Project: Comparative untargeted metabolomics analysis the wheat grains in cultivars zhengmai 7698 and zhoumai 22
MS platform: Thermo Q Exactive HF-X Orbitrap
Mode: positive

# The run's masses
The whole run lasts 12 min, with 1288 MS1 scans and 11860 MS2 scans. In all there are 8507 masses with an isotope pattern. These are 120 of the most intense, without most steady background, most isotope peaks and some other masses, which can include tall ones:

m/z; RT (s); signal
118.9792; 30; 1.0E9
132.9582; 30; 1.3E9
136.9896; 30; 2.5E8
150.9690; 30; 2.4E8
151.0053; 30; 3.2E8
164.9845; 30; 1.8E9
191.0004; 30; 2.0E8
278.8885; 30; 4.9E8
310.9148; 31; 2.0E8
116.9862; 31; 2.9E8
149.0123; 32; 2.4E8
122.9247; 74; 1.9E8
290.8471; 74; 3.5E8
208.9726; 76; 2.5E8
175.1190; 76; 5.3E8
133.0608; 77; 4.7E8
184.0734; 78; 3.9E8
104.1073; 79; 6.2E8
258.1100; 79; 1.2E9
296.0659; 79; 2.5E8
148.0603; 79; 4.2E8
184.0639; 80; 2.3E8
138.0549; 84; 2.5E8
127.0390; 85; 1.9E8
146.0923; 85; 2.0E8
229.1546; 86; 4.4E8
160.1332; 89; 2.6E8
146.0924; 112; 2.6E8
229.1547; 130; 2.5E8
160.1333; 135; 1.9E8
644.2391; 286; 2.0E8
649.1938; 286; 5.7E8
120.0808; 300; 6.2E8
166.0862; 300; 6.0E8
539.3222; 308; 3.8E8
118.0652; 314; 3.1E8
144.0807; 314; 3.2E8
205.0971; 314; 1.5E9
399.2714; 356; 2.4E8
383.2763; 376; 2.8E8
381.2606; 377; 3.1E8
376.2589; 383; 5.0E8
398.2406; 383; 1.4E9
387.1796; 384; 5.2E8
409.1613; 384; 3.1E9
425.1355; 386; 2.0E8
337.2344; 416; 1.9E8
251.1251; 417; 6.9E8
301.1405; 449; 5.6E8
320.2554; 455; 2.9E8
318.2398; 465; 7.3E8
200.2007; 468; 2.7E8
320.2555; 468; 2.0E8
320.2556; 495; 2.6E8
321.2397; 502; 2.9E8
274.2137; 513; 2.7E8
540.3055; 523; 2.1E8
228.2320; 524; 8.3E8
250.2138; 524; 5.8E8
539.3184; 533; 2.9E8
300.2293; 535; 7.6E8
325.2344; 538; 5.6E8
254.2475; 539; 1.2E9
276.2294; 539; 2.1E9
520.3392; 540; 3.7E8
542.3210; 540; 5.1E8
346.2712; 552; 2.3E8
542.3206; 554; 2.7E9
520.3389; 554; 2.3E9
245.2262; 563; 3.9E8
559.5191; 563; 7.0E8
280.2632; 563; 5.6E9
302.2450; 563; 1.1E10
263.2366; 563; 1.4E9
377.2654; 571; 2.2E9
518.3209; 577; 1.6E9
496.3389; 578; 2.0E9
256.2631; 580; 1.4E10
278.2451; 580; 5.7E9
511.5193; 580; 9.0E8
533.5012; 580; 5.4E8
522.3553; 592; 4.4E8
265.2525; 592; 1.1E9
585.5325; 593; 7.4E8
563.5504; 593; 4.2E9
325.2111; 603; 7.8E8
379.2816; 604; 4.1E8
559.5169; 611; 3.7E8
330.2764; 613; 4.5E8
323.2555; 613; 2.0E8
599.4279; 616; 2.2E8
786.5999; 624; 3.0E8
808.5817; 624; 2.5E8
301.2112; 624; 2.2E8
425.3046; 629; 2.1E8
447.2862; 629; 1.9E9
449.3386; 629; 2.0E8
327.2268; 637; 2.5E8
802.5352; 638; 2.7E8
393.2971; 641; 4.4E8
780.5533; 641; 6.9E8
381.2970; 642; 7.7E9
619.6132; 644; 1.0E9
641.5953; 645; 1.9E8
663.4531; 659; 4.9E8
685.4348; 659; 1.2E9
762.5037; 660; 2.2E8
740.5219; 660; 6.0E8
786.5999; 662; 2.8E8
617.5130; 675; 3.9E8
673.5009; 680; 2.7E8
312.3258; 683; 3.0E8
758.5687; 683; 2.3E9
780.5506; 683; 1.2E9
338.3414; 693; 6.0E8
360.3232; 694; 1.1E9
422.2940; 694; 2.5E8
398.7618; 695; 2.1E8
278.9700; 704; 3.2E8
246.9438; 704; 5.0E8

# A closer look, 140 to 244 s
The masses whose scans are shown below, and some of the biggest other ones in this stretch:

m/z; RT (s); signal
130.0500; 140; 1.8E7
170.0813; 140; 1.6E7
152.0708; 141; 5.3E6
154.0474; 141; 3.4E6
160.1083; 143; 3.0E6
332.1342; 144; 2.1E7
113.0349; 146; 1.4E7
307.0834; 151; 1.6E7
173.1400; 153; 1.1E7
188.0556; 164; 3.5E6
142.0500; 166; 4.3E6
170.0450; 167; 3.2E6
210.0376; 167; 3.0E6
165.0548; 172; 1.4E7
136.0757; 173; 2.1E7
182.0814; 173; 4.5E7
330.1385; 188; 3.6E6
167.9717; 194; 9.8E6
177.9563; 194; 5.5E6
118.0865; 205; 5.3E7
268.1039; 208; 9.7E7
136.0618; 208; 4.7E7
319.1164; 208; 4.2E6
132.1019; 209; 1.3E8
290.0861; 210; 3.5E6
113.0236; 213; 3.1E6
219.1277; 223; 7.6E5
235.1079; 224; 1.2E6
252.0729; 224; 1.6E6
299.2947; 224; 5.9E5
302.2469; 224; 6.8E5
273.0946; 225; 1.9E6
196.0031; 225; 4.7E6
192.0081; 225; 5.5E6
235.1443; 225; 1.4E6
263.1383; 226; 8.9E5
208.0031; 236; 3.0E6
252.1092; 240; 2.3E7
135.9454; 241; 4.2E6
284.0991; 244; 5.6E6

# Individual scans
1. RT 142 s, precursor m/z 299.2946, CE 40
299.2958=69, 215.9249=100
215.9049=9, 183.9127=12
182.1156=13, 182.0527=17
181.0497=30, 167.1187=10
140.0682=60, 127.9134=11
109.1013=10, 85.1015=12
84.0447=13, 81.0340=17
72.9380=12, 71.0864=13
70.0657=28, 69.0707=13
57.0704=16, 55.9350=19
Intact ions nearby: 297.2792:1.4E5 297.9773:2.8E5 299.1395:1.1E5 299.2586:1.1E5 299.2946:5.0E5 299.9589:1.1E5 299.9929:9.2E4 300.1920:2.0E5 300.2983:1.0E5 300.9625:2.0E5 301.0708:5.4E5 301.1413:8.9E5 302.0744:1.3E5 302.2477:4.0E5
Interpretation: Low-mass fragments fit 85.1015 C6H13+, 84.0447 C4H6NO+, 81.0340 C5H5O+, 71.0864 C5H11+, 70.0657 C4H8N+, 69.0707 C5H9+, 57.0704 C4H9+. Formula: undetermined. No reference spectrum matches.

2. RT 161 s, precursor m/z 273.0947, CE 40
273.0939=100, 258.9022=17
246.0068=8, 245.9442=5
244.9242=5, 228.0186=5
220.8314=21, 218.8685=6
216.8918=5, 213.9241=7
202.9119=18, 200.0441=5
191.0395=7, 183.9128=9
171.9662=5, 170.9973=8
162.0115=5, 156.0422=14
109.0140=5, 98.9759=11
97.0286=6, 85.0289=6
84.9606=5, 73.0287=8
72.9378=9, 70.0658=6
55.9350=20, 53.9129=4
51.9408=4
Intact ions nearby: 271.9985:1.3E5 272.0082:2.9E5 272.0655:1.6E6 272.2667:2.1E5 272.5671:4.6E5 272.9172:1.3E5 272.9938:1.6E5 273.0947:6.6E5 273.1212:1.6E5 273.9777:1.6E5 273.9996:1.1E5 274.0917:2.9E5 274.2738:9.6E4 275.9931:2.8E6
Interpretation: Reads as inorganic or metal-containing ion. This scan alone may not settle the call. The spectrum may be mixed.

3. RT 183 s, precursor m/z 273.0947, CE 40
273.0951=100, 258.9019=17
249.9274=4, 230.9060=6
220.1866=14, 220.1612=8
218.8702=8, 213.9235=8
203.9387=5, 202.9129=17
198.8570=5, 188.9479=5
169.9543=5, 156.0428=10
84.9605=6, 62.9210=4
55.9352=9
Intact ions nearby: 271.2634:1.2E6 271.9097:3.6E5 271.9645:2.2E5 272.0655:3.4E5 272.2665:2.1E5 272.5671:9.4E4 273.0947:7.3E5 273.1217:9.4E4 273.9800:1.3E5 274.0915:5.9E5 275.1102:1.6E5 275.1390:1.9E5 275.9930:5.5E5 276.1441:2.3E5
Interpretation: Reads as inorganic or metal-containing ion. This scan alone may not settle the call.

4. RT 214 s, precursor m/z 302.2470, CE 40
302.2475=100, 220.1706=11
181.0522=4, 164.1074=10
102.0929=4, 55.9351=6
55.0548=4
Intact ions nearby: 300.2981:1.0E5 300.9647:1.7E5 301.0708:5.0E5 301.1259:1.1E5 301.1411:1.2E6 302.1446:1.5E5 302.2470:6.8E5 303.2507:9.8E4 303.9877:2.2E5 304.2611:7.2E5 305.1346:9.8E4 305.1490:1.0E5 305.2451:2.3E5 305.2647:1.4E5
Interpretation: Tentative composition C20H32NO+. This scan alone may not settle the call.
Peak assignments: 302.2475: precursor; 220.1706: C14H22NO+ (loss of C6H10); 164.1074: C10H14NO+ (loss of C10H18); 55.0548: C4H7+

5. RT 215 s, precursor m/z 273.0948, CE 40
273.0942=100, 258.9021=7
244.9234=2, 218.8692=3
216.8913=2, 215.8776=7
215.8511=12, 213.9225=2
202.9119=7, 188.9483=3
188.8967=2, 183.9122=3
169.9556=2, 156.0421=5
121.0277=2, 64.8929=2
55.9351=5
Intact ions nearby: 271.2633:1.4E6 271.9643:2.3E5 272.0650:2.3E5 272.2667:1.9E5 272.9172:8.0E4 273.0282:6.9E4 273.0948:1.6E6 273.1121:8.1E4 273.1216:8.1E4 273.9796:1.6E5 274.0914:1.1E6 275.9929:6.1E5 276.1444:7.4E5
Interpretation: Reads as inorganic or metal-containing ion. This scan alone may not settle the call.

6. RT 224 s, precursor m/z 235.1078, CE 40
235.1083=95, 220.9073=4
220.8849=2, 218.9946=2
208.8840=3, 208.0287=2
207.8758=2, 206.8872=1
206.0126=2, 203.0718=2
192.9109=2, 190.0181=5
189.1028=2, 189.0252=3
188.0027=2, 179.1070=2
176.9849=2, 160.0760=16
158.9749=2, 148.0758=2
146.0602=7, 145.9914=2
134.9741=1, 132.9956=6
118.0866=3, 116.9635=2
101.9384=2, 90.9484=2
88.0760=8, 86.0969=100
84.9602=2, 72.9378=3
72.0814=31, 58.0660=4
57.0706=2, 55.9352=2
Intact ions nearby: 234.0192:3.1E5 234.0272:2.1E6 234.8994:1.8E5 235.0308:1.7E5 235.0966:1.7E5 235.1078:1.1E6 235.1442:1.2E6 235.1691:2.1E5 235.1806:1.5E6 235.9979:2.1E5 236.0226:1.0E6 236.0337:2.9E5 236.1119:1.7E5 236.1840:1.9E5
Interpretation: Ion C12H15N2O3+, likely [M+H]+ of C12H14N2O3; structure open. The spectrum may be mixed.

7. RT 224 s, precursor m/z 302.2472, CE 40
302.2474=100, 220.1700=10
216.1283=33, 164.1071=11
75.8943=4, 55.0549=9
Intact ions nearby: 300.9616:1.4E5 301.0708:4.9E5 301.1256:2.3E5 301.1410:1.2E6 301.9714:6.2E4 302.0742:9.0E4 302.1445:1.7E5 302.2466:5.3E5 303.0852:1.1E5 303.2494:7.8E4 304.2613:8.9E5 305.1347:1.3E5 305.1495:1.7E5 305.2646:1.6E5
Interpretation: Tentative composition C20H32NO+. This scan alone may not settle the call.

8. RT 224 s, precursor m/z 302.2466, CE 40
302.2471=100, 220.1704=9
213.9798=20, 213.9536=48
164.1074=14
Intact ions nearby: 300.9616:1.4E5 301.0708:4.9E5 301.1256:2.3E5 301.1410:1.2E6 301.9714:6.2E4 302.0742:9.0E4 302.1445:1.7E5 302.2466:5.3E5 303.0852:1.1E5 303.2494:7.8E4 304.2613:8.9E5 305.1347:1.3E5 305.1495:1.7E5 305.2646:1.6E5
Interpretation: Tentative composition C20H32NO+. This scan alone may not settle the call.

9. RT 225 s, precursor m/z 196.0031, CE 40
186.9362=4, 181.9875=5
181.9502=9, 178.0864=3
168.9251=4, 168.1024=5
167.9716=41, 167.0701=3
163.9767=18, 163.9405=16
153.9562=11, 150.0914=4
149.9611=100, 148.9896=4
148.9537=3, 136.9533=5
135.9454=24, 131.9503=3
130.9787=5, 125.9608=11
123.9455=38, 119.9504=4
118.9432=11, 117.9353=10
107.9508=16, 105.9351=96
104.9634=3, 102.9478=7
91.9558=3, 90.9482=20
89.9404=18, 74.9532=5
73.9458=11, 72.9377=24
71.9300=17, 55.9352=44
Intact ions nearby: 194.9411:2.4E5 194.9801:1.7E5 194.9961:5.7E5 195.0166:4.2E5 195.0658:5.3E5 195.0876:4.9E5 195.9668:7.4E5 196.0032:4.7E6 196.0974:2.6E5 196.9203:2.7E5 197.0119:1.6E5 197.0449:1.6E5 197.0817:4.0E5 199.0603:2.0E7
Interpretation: Reads as inorganic or metal-containing ion.

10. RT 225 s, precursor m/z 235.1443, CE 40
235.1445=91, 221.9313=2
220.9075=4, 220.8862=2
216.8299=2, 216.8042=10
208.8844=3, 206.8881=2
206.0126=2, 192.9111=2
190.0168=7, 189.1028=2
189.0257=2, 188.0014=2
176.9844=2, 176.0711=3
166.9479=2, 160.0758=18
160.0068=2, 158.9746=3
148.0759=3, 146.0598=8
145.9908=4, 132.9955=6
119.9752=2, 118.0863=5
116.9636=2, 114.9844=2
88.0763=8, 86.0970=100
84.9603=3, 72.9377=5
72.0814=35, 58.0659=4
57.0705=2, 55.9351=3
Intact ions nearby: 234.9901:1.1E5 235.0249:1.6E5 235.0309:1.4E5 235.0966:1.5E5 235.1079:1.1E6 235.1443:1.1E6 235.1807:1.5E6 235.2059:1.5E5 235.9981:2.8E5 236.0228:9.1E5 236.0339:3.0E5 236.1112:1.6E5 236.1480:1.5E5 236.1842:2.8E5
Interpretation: Tentatively CC(O)CNCCc1c[nH]c2ccc(O)cc12 or a related isomer (C13H18N2O2, [M+H]+). This spectrum alone may not be enough to confirm it. The spectrum may be mixed.
Peak assignments: 235.1445: precursor; 160.0758: C10H10NO+ (loss of C3H9NO); 146.0598: C9H8NO+ (loss of C4H11NO); 118.0863: C5H12NO2+ (loss of C8H7N); 88.0763: C4H10NO+ (loss of C9H9NO); 86.0970: C5H12N+ (loss of C8H7NO2); 72.0814: C4H10N+ (loss of C9H9NO2); 58.0659: C3H8N+ (loss of C10H11NO2)
Candidates for C13H18N2O2 [M+H]+, with the chance of each: CC(O)CNCCc1c[nH]c2ccc(O)cc12 38%; CC(CO)NCCc1c[nH]c2ccc(O)cc12 3%; not listed 59%

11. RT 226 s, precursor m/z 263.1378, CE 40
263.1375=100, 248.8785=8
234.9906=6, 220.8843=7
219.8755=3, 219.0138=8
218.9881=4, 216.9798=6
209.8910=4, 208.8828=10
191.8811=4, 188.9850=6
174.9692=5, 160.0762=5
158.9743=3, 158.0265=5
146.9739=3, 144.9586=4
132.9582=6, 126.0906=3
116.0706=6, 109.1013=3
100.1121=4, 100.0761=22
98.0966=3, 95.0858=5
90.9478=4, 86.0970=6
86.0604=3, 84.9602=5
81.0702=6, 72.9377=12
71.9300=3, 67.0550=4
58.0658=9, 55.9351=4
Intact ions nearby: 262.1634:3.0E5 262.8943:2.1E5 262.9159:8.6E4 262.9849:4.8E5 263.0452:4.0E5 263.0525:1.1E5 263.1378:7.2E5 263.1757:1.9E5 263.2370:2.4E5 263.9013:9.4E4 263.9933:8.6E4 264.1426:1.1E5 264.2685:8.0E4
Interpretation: Low-mass fragments fit 116.0706 C5H10NO2+, 109.1013 C8H13+, 100.1121 C6H14N+, 100.0761 C5H10NO+, 98.0966 C6H12N+, 95.0858 C7H11+, 86.0970 C5H12N+, 86.0604 C4H8NO+, 81.0702 C6H9+, 67.0550 C5H7+, 58.0658 C3H8N+. Formula: undetermined. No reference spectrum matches. The spectrum may be mixed.

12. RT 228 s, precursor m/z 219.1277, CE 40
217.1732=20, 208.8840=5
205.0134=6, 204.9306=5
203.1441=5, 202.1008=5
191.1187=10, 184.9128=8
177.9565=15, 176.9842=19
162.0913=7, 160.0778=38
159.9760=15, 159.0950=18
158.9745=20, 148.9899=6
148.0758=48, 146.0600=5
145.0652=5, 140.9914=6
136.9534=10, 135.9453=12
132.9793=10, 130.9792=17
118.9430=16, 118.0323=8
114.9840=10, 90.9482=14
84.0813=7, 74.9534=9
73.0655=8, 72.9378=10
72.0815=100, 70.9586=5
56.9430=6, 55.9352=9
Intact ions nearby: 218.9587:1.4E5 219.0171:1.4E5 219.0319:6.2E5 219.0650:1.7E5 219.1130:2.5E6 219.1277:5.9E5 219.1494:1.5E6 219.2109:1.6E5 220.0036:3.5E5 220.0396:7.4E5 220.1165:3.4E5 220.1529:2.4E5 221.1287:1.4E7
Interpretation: Tentative composition C8H19N4OS+. This spectrum alone may not be enough to confirm it. The spectrum may be mixed.

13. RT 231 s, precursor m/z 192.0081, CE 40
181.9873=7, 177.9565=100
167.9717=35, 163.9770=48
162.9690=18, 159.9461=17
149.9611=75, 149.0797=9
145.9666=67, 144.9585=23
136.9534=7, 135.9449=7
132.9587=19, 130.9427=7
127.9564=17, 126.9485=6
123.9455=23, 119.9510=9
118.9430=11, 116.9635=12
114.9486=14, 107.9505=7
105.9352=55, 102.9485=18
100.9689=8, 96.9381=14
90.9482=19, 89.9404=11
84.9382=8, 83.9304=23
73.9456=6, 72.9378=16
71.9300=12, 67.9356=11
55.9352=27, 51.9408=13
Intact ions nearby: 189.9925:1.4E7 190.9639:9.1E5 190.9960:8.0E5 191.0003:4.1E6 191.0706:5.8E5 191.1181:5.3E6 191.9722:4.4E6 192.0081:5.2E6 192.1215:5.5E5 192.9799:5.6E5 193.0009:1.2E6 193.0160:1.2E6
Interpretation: Reads as inorganic or metal-containing ion. The spectrum may be mixed.

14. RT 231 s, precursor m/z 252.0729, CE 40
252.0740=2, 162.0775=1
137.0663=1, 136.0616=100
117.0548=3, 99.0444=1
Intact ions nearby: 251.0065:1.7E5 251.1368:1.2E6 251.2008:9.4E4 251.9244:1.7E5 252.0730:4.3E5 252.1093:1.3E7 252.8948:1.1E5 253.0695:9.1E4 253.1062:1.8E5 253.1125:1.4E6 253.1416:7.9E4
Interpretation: Ion C9H10N5O4+, likely [M+H]+ of C9H9N5O4; structure open. The spectrum may be mixed.
Candidates for C9H9N5O4 [M+H]+, with the chance of each: 2-(6-aminopurin-9-yl)butanedioic acid, Nc1ncnc2c1ncn2C(CC(=O)O)C(=O)O 48%; not listed 52%

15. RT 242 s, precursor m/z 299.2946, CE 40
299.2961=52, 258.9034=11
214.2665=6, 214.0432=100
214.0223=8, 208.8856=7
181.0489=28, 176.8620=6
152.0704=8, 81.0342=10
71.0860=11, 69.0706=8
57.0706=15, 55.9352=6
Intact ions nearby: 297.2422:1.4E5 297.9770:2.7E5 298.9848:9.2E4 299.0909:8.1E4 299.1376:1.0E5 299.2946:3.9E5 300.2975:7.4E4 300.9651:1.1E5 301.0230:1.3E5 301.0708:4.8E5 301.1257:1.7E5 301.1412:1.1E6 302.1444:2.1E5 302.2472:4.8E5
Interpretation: Tentative composition C19H39O2+. Much of the strong signal is not assigned to this ion.

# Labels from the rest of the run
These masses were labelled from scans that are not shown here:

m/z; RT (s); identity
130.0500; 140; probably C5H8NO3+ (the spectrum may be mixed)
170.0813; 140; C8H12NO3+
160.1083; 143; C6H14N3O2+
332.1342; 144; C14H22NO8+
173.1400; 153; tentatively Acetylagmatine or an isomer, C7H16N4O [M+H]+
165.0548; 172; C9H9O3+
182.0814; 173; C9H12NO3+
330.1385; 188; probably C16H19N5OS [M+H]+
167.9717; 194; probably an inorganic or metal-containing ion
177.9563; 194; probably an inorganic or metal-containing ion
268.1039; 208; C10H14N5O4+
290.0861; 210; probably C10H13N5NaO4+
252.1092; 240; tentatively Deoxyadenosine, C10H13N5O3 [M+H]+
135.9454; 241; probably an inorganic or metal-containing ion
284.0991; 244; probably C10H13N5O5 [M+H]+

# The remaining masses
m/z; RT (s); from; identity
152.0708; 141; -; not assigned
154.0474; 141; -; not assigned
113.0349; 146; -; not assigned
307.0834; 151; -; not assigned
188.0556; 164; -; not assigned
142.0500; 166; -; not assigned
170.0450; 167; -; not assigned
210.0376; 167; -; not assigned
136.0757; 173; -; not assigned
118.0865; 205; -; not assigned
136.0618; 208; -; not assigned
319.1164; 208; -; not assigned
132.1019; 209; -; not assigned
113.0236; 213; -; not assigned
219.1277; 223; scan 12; tentatively C8H19N4OS+ (the spectrum may be mixed)
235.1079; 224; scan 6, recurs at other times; probably C12H14N2O3 [M+H]+ (the spectrum may be mixed) (perhaps background, or a peak's tail)
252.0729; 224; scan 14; probably C9H9N5O4 [M+H]+ (the spectrum may be mixed)
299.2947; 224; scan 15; tentatively C19H39O2+ (the spectrum may be mixed)
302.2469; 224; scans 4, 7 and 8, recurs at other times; tentatively C20H32NO+ (perhaps background, or a peak's tail)
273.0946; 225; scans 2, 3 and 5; probably an inorganic or metal-containing ion
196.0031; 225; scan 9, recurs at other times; probably an inorganic or metal-containing ion (perhaps background, or a peak's tail)
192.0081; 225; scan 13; probably an inorganic or metal-containing ion
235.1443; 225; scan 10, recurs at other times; tentatively CC(O)CNCCc1c[nH]c2ccc(O)cc12 or an isomer, C13H18N2O2 [M+H]+ (the spectrum may be mixed) (perhaps background, or a peak's tail)
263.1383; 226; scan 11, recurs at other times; not assigned (perhaps background, or a peak's tail)
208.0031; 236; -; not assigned